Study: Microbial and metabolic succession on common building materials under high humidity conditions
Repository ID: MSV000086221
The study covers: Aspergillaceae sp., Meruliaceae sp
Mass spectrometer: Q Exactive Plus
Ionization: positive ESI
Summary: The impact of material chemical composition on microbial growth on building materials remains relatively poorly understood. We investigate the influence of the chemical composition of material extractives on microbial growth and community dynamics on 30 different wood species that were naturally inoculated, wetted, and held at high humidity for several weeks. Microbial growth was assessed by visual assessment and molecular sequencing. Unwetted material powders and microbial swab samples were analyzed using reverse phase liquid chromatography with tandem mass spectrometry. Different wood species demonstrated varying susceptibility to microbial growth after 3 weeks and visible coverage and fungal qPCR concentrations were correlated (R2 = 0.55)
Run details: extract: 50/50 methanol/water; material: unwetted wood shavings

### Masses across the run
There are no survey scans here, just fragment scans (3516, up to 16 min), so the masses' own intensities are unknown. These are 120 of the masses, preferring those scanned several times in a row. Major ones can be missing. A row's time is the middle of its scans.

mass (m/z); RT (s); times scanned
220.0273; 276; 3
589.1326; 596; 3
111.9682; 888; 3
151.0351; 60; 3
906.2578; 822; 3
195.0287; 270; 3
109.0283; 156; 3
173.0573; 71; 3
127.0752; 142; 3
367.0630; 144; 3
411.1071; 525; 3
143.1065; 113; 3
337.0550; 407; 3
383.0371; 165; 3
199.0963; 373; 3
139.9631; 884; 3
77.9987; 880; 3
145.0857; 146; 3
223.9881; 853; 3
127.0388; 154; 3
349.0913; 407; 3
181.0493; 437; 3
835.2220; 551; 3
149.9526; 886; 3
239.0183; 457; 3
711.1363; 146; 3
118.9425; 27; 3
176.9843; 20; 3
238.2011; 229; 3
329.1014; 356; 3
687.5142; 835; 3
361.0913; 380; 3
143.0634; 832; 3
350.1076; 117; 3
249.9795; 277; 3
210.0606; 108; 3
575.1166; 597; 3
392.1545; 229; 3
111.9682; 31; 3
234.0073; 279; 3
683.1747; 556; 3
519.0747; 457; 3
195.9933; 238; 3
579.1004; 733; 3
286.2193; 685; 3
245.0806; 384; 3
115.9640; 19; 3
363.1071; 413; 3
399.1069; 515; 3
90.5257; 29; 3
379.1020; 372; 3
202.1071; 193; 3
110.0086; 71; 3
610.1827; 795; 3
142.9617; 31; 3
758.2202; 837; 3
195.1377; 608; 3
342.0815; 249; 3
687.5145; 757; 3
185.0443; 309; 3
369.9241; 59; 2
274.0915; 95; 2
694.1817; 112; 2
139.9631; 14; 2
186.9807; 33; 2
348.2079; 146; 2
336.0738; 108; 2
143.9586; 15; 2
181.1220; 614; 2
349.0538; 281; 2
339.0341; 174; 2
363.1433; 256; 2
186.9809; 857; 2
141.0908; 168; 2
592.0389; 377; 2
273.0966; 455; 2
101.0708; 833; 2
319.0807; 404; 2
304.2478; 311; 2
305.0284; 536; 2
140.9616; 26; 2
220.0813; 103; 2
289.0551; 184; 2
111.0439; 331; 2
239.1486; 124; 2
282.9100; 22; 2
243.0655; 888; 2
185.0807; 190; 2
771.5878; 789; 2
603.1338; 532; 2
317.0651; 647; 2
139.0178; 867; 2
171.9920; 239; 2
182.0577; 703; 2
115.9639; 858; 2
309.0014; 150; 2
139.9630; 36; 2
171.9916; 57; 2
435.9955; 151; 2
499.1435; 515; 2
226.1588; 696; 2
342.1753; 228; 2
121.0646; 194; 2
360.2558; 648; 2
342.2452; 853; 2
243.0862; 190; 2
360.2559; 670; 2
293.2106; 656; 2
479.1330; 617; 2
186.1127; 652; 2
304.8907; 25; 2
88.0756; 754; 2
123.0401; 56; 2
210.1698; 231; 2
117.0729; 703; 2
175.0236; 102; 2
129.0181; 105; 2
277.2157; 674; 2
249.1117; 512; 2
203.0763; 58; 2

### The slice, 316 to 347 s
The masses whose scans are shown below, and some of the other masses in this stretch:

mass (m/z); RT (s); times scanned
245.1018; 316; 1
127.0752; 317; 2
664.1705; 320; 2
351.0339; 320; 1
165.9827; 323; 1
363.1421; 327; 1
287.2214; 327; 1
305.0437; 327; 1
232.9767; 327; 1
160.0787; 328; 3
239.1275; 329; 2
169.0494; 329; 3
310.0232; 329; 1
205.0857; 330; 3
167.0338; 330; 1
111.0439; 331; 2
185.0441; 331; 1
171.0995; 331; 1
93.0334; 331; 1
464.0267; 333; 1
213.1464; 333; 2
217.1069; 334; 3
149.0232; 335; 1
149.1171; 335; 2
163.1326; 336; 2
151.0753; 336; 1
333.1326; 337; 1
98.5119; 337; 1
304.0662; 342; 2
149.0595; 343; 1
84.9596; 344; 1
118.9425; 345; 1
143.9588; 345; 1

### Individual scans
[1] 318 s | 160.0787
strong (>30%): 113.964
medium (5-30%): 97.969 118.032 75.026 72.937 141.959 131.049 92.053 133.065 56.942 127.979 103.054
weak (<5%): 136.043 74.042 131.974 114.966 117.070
Precursor loses C3H6 to 118.032. Formula: undetermined. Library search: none.

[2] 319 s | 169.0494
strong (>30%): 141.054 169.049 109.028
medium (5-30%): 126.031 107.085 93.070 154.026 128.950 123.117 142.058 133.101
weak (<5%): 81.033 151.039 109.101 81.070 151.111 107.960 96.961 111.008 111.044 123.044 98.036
Likely formula C8H8O4 ([M+H]+, ion C8H9O4+).
Structure candidates for C8H8O4 [M+H]+, most likely first: 2,6-Dimethoxyquinone, COC1=CC(=O)C=C(OC)C1=O 16%; 2,5-Dimethoxy-1,4-benzoquinone, COC1=CC(=O)C(OC)=CC1=O 10%; 4,5-dimethoxycyclohexa-3,5-diene-1,2-dione, COC1=CC(=O)C(=O)C=C1OC 4%; 3,5-dimethoxycyclohexa-3,5-diene-1,2-dione, COC1=CC(=O)C(=O)C(OC)=C1 4%; not listed 66%
Peak assignments: 81.033 = C5H5O+ loss of C3H4O3; 109.028 = C6H5O2+ loss of C2H4O2; 126.031 = C6H6O3+•; 141.054 = C7H9O3+ loss of CO; 151.039 = C8H7O3+ loss of H2O; 169.049 = precursor

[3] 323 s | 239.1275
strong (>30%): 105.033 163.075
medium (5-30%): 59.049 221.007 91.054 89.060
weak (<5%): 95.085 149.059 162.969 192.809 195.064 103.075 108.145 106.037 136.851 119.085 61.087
Likely formula C13H18O4 ([M+H]+, ion C13H19O4+).
Structure candidates for C13H18O4 [M+H]+, most likely first: 2-[2-(2-methoxyethoxy)ethoxy]-1-phenylethanone, COCCOCCOCC(=O)c1ccccc1 14%; 1-(2-hydroxypropoxy)propan-2-yl benzoate, CC(O)COCC(C)OC(=O)c1ccccc1 9%; not listed 77%
Peak assignments: 59.049 = C3H7O+; 89.060 = C4H9O2+; 91.054 = C7H7+; 95.085 = C7H11+; 105.033 = C7H5O+; 149.059 = C9H9O2+ loss of C4H10O2; 163.075 = C10H11O2+ loss of C3H8O2

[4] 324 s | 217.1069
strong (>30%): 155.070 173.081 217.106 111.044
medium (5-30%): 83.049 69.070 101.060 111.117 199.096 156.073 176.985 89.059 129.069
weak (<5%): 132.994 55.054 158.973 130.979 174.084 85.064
The ion is C10H17O5+.
Peak assignments: 55.054 = C4H7+; 69.070 = C5H9+; 83.049 = C5H7O+; 89.059 = C4H9O2+; 101.060 = C5H9O2+; 111.044 = C6H7O2+; 111.117 = C8H15+; 155.070 = C8H11O3+ loss of C2H6O2; 173.081 = C8H13O4+ loss of C2H4O; 199.096 = C10H15O4+ loss of H2O; 217.106 = precursor

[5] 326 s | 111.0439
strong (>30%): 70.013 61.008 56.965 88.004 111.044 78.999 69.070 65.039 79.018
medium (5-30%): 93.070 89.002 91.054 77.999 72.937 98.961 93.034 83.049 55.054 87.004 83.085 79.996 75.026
The ion is C6H7O2+. Possibly formed in the source. Some main peaks are unassigned, so the spectrum may be mixed.

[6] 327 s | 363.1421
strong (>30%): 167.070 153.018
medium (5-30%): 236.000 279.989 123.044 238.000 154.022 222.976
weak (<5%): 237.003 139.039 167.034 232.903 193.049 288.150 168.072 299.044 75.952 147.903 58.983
Likely formula C19H22O7 ([M+H]+, ion C19H23O7+). This scan alone may not settle the call.
Peak assignments: 123.044 = C7H7O2+; 139.039 = C7H7O3+; 153.018 = C7H5O4+; 167.034 = C8H7O4+; 167.070 = C9H11O3+

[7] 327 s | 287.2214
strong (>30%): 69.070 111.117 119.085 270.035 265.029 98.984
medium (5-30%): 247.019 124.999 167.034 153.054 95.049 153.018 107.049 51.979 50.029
Likely 2,2,4-Trimethyl-1,3-pentadienol diisobutyrate, CC(C)C(=O)OCC(C)(C)C(OC(=O)C(C)C)C(C)C (C16H30O4, [M+H]+).
Structure candidates for C16H30O4 [M+H]+, most likely first: 2,2,4-Trimethyl-1,3-pentadienol diisobutyrate, CC(C)C(=O)OCC(C)(C)C(OC(=O)C(C)C)C(C)C 90%; not listed 10%
Peak assignments: 69.070 = C5H9+; 95.049 = C6H7O+; 107.049 = C7H7O+; 111.117 = C8H15+; 119.085 = C9H11+

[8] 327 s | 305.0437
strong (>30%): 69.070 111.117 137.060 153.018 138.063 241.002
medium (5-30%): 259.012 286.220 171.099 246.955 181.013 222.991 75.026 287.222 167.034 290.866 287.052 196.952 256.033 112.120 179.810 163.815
Fragments with one fitting formula: 69.070 C5H9+. Formula: undetermined. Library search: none.

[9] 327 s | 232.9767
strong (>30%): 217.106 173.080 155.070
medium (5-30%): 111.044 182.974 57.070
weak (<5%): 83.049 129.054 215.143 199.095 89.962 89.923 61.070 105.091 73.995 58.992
Formula: undetermined. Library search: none.

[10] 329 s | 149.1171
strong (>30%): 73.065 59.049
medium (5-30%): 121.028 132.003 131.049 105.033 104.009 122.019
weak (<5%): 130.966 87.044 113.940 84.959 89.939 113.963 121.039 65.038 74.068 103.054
Likely formula C7H16O3 ([M+H]+, ion C7H17O3+). Likely class: Organooxygen compounds.
Peak assignments: 59.049 = C3H7O+ loss of C4H10O2; 73.065 = C4H9O+ loss of C3H8O2; 87.044 = C4H7O2+

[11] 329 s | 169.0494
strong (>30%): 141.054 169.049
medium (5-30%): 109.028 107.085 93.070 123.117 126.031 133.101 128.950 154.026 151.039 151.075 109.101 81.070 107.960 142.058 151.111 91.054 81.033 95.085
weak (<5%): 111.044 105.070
Likely formula C8H8O4 ([M+H]+, ion C8H9O4+).
Structure candidates for C8H8O4 [M+H]+, most likely first: 2,6-Dimethoxyquinone, COC1=CC(=O)C=C(OC)C1=O 16%; 2,5-Dimethoxy-1,4-benzoquinone, COC1=CC(=O)C(OC)=CC1=O 10%; 4,5-dimethoxycyclohexa-3,5-diene-1,2-dione, COC1=CC(=O)C(=O)C=C1OC 4%; 3,5-dimethoxycyclohexa-3,5-diene-1,2-dione, COC1=CC(=O)C(=O)C(OC)=C1 4%; not listed 66%
Peak assignments: 81.033 = C5H5O+ loss of C3H4O3; 81.070 = C6H9+ loss of C2O4; 91.054 = C7H7+ loss of CH2O4; 109.028 = C6H5O2+ loss of C2H4O2; 111.044 = C6H7O2+ loss of C2H2O2; 126.031 = C6H6O3+•; 141.054 = C7H9O3+ loss of CO; 151.039 = C8H7O3+ loss of H2O; 169.049 = precursor

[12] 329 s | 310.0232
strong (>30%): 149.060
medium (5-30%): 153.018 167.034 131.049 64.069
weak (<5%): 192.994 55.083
Ranked ion formulas (unconfirmed): C9H12NO9S+ 0.10. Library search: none.

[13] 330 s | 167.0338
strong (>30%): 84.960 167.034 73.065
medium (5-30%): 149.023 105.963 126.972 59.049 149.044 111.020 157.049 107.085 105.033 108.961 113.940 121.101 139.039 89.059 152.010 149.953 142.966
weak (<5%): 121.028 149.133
Likely formula C8H6O4 ([M+H]+, ion C8H7O4+). Some main peaks are unassigned, so the spectrum may be mixed.

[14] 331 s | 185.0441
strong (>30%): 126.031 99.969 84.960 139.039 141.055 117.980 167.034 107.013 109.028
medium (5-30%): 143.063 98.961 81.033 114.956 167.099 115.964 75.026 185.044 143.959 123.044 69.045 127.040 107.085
Likely formula C8H8O5 ([M+H]+, ion C8H9O5+).
Peak assignments: 81.033 = C5H5O+; 109.028 = C6H5O2+ loss of C2H4O3; 123.044 = C7H7O2+ loss of CH2O3; 126.031 = C6H6O3+•; 139.039 = C7H7O3+ loss of CH2O2; 141.055 = C7H9O3+ loss of CO2; 167.034 = C8H7O4+ loss of H2O; 185.044 = precursor

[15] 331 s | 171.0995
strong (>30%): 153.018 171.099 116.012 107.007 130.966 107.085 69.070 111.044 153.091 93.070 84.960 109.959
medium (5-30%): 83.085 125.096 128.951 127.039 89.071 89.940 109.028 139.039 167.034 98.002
Ion formula probably C7H16NaO3+. Another ion of the same compound would help confirm this. Some main peaks are unassigned, so the spectrum may be mixed.

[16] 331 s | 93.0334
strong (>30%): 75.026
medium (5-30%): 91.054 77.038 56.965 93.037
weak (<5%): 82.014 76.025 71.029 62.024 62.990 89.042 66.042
Ion formula probably C6H5O+. Another ion of the same compound would help confirm this.

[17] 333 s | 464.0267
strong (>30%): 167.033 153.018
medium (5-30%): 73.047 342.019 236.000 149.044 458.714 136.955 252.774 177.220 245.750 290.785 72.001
Ranked ion formulas (unconfirmed): C19H17Cl2NNaO7+ 0.09. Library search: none.

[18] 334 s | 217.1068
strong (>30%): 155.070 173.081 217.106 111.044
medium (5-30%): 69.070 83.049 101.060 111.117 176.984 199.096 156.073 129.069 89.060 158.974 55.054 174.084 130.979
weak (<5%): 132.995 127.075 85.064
[M+H]+ of C10H16O5; best candidate, uncertain: Lactone G (AA-DEG), O=C1CCCCC(=O)OCCOCCO1.
Structure candidates for C10H16O5 [M+H]+, most likely first: Lactone G (AA-DEG), O=C1CCCCC(=O)OCCOCCO1 61%; not listed 39%
Peak assignments: 55.054 = C4H7+; 69.070 = C5H9+; 83.049 = C5H7O+; 89.060 = C4H9O2+; 101.060 = C5H9O2+; 111.044 = C6H7O2+; 111.117 = C8H15+; 155.070 = C8H11O3+ loss of C2H6O2; 173.081 = C8H13O4+ loss of C2H4O; 199.096 = C10H15O4+ loss of H2O; 217.106 = precursor

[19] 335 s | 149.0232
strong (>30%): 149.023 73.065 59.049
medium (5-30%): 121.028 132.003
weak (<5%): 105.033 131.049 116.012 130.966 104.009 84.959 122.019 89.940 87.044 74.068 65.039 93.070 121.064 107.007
Ion formula probably C8H5O3+. Another ion of the same compound would help confirm this.

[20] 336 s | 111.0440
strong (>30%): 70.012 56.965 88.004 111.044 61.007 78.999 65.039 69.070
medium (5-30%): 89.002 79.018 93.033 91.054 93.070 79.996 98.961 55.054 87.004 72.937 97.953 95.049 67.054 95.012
The ion is C6H7O2+. Possibly formed in the source. Some main peaks are unassigned, so the spectrum may be mixed.

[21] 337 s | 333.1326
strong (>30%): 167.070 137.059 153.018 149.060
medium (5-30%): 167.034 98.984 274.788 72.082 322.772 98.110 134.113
The ion is C18H21O6+.
Peak assignments: 137.059 = C8H9O2+; 149.060 = C9H9O2+; 153.018 = C7H5O4+; 167.034 = C8H7O4+; 167.070 = C9H11O3+

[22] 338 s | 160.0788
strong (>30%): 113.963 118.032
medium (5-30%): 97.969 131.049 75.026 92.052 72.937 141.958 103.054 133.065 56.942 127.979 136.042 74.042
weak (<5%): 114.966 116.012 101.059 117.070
Precursor loses C3H6 to 118.032. Formula: undetermined. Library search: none.

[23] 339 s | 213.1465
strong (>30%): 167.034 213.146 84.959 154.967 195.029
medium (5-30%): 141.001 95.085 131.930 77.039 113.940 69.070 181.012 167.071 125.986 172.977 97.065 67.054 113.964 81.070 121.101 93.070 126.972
Ion formula probably C10H22NaO3+. Another ion of the same compound would help confirm this. Some main peaks are unassigned, so the spectrum may be mixed.

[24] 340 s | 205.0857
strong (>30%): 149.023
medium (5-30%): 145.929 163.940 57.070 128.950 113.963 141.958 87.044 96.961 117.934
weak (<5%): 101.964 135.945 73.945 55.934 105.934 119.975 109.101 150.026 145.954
Tentatively Monobutyl phthalate, CCCCOC(=O)c1ccccc1C(=O)O or a related isomer (C12H14O4, [M+H-H2O]+).
Structure candidates for C12H14O4 [M+H-H2O]+, most likely first: Monobutyl phthalate, CCCCOC(=O)c1ccccc1C(=O)O 27%; not listed 73%
Peak assignments: 57.070 = C4H9+; 87.044 = C4H7O2+; 149.023 = C8H5O3+ loss of C4H8

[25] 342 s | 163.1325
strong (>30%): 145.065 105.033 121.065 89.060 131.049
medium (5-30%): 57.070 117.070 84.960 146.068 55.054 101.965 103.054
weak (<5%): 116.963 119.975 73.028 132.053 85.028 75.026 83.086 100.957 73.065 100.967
Likely formula C8H18O3 ([M+H]+, ion C8H19O3+). Some main peaks are unassigned, so the spectrum may be mixed.

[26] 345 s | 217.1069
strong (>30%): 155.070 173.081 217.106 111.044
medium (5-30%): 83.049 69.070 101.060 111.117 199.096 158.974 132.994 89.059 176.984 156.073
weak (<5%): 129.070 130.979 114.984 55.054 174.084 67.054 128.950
[M+H]+ of C10H16O5; best candidate, uncertain: Lactone G (AA-DEG), O=C1CCCCC(=O)OCCOCCO1.
Structure candidates for C10H16O5 [M+H]+, most likely first: Lactone G (AA-DEG), O=C1CCCCC(=O)OCCOCCO1 61%; not listed 39%
Peak assignments: 55.054 = C4H7+; 69.070 = C5H9+; 83.049 = C5H7O+; 89.059 = C4H9O2+; 101.060 = C5H9O2+; 111.044 = C6H7O2+; 111.117 = C8H15+; 155.070 = C8H11O3+ loss of C2H6O2; 173.081 = C8H13O4+ loss of C2H4O; 199.096 = C10H15O4+ loss of H2O; 217.106 = precursor

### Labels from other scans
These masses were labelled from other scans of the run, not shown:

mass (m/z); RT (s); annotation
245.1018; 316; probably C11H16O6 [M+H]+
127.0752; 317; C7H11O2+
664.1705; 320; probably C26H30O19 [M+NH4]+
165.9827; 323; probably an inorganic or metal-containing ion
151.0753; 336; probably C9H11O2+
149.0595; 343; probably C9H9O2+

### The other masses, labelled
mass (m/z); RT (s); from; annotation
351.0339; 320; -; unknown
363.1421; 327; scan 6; probably C19H22O7 [M+H]+
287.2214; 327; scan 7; likely 2,2,4-Trimethyl-1,3-pentadienol diisobutyrate, C16H30O4 [M+H]+, usually a lab contaminant
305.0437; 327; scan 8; unknown
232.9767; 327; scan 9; unknown
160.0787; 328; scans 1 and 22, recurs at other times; unknown (perhaps background, or a peak's tail)
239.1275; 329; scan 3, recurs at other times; probably C13H18O4 [M+H]+ (perhaps background, or a peak's tail)
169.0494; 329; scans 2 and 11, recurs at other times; probably C8H8O4 [M+H]+ (perhaps background, or a peak's tail)
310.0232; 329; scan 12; unknown
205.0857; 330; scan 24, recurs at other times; tentatively Monobutyl phthalate or an isomer, C12H14O4 [M+H-H2O]+, usually a lab contaminant (perhaps background, or a peak's tail)
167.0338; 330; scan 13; probably C8H6O4 [M+H]+ (the spectrum may be mixed)
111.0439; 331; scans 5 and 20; probably C6H7O2+ (the spectrum may be mixed)
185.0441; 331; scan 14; probably C8H8O5 [M+H]+
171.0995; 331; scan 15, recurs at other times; tentatively C7H16NaO3+ (the spectrum may be mixed) (perhaps background, or a peak's tail)
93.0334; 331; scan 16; tentatively C6H5O+
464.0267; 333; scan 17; unknown
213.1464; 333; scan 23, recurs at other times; tentatively C10H22NaO3+ (the spectrum may be mixed) (perhaps background, or a peak's tail)
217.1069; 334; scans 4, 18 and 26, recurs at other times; tentatively Lactone G (AA-DEG), C10H16O5 [M+H]+, usually a lab contaminant (perhaps background, or a peak's tail)
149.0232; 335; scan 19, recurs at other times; tentatively C8H5O3+ (perhaps background, or a peak's tail)
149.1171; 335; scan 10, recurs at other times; probably C7H16O3 [M+H]+ (perhaps background, or a peak's tail)
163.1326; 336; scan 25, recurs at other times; probably C8H18O3 [M+H]+ (the spectrum may be mixed) (perhaps background, or a peak's tail)
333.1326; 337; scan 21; C18H21O6+
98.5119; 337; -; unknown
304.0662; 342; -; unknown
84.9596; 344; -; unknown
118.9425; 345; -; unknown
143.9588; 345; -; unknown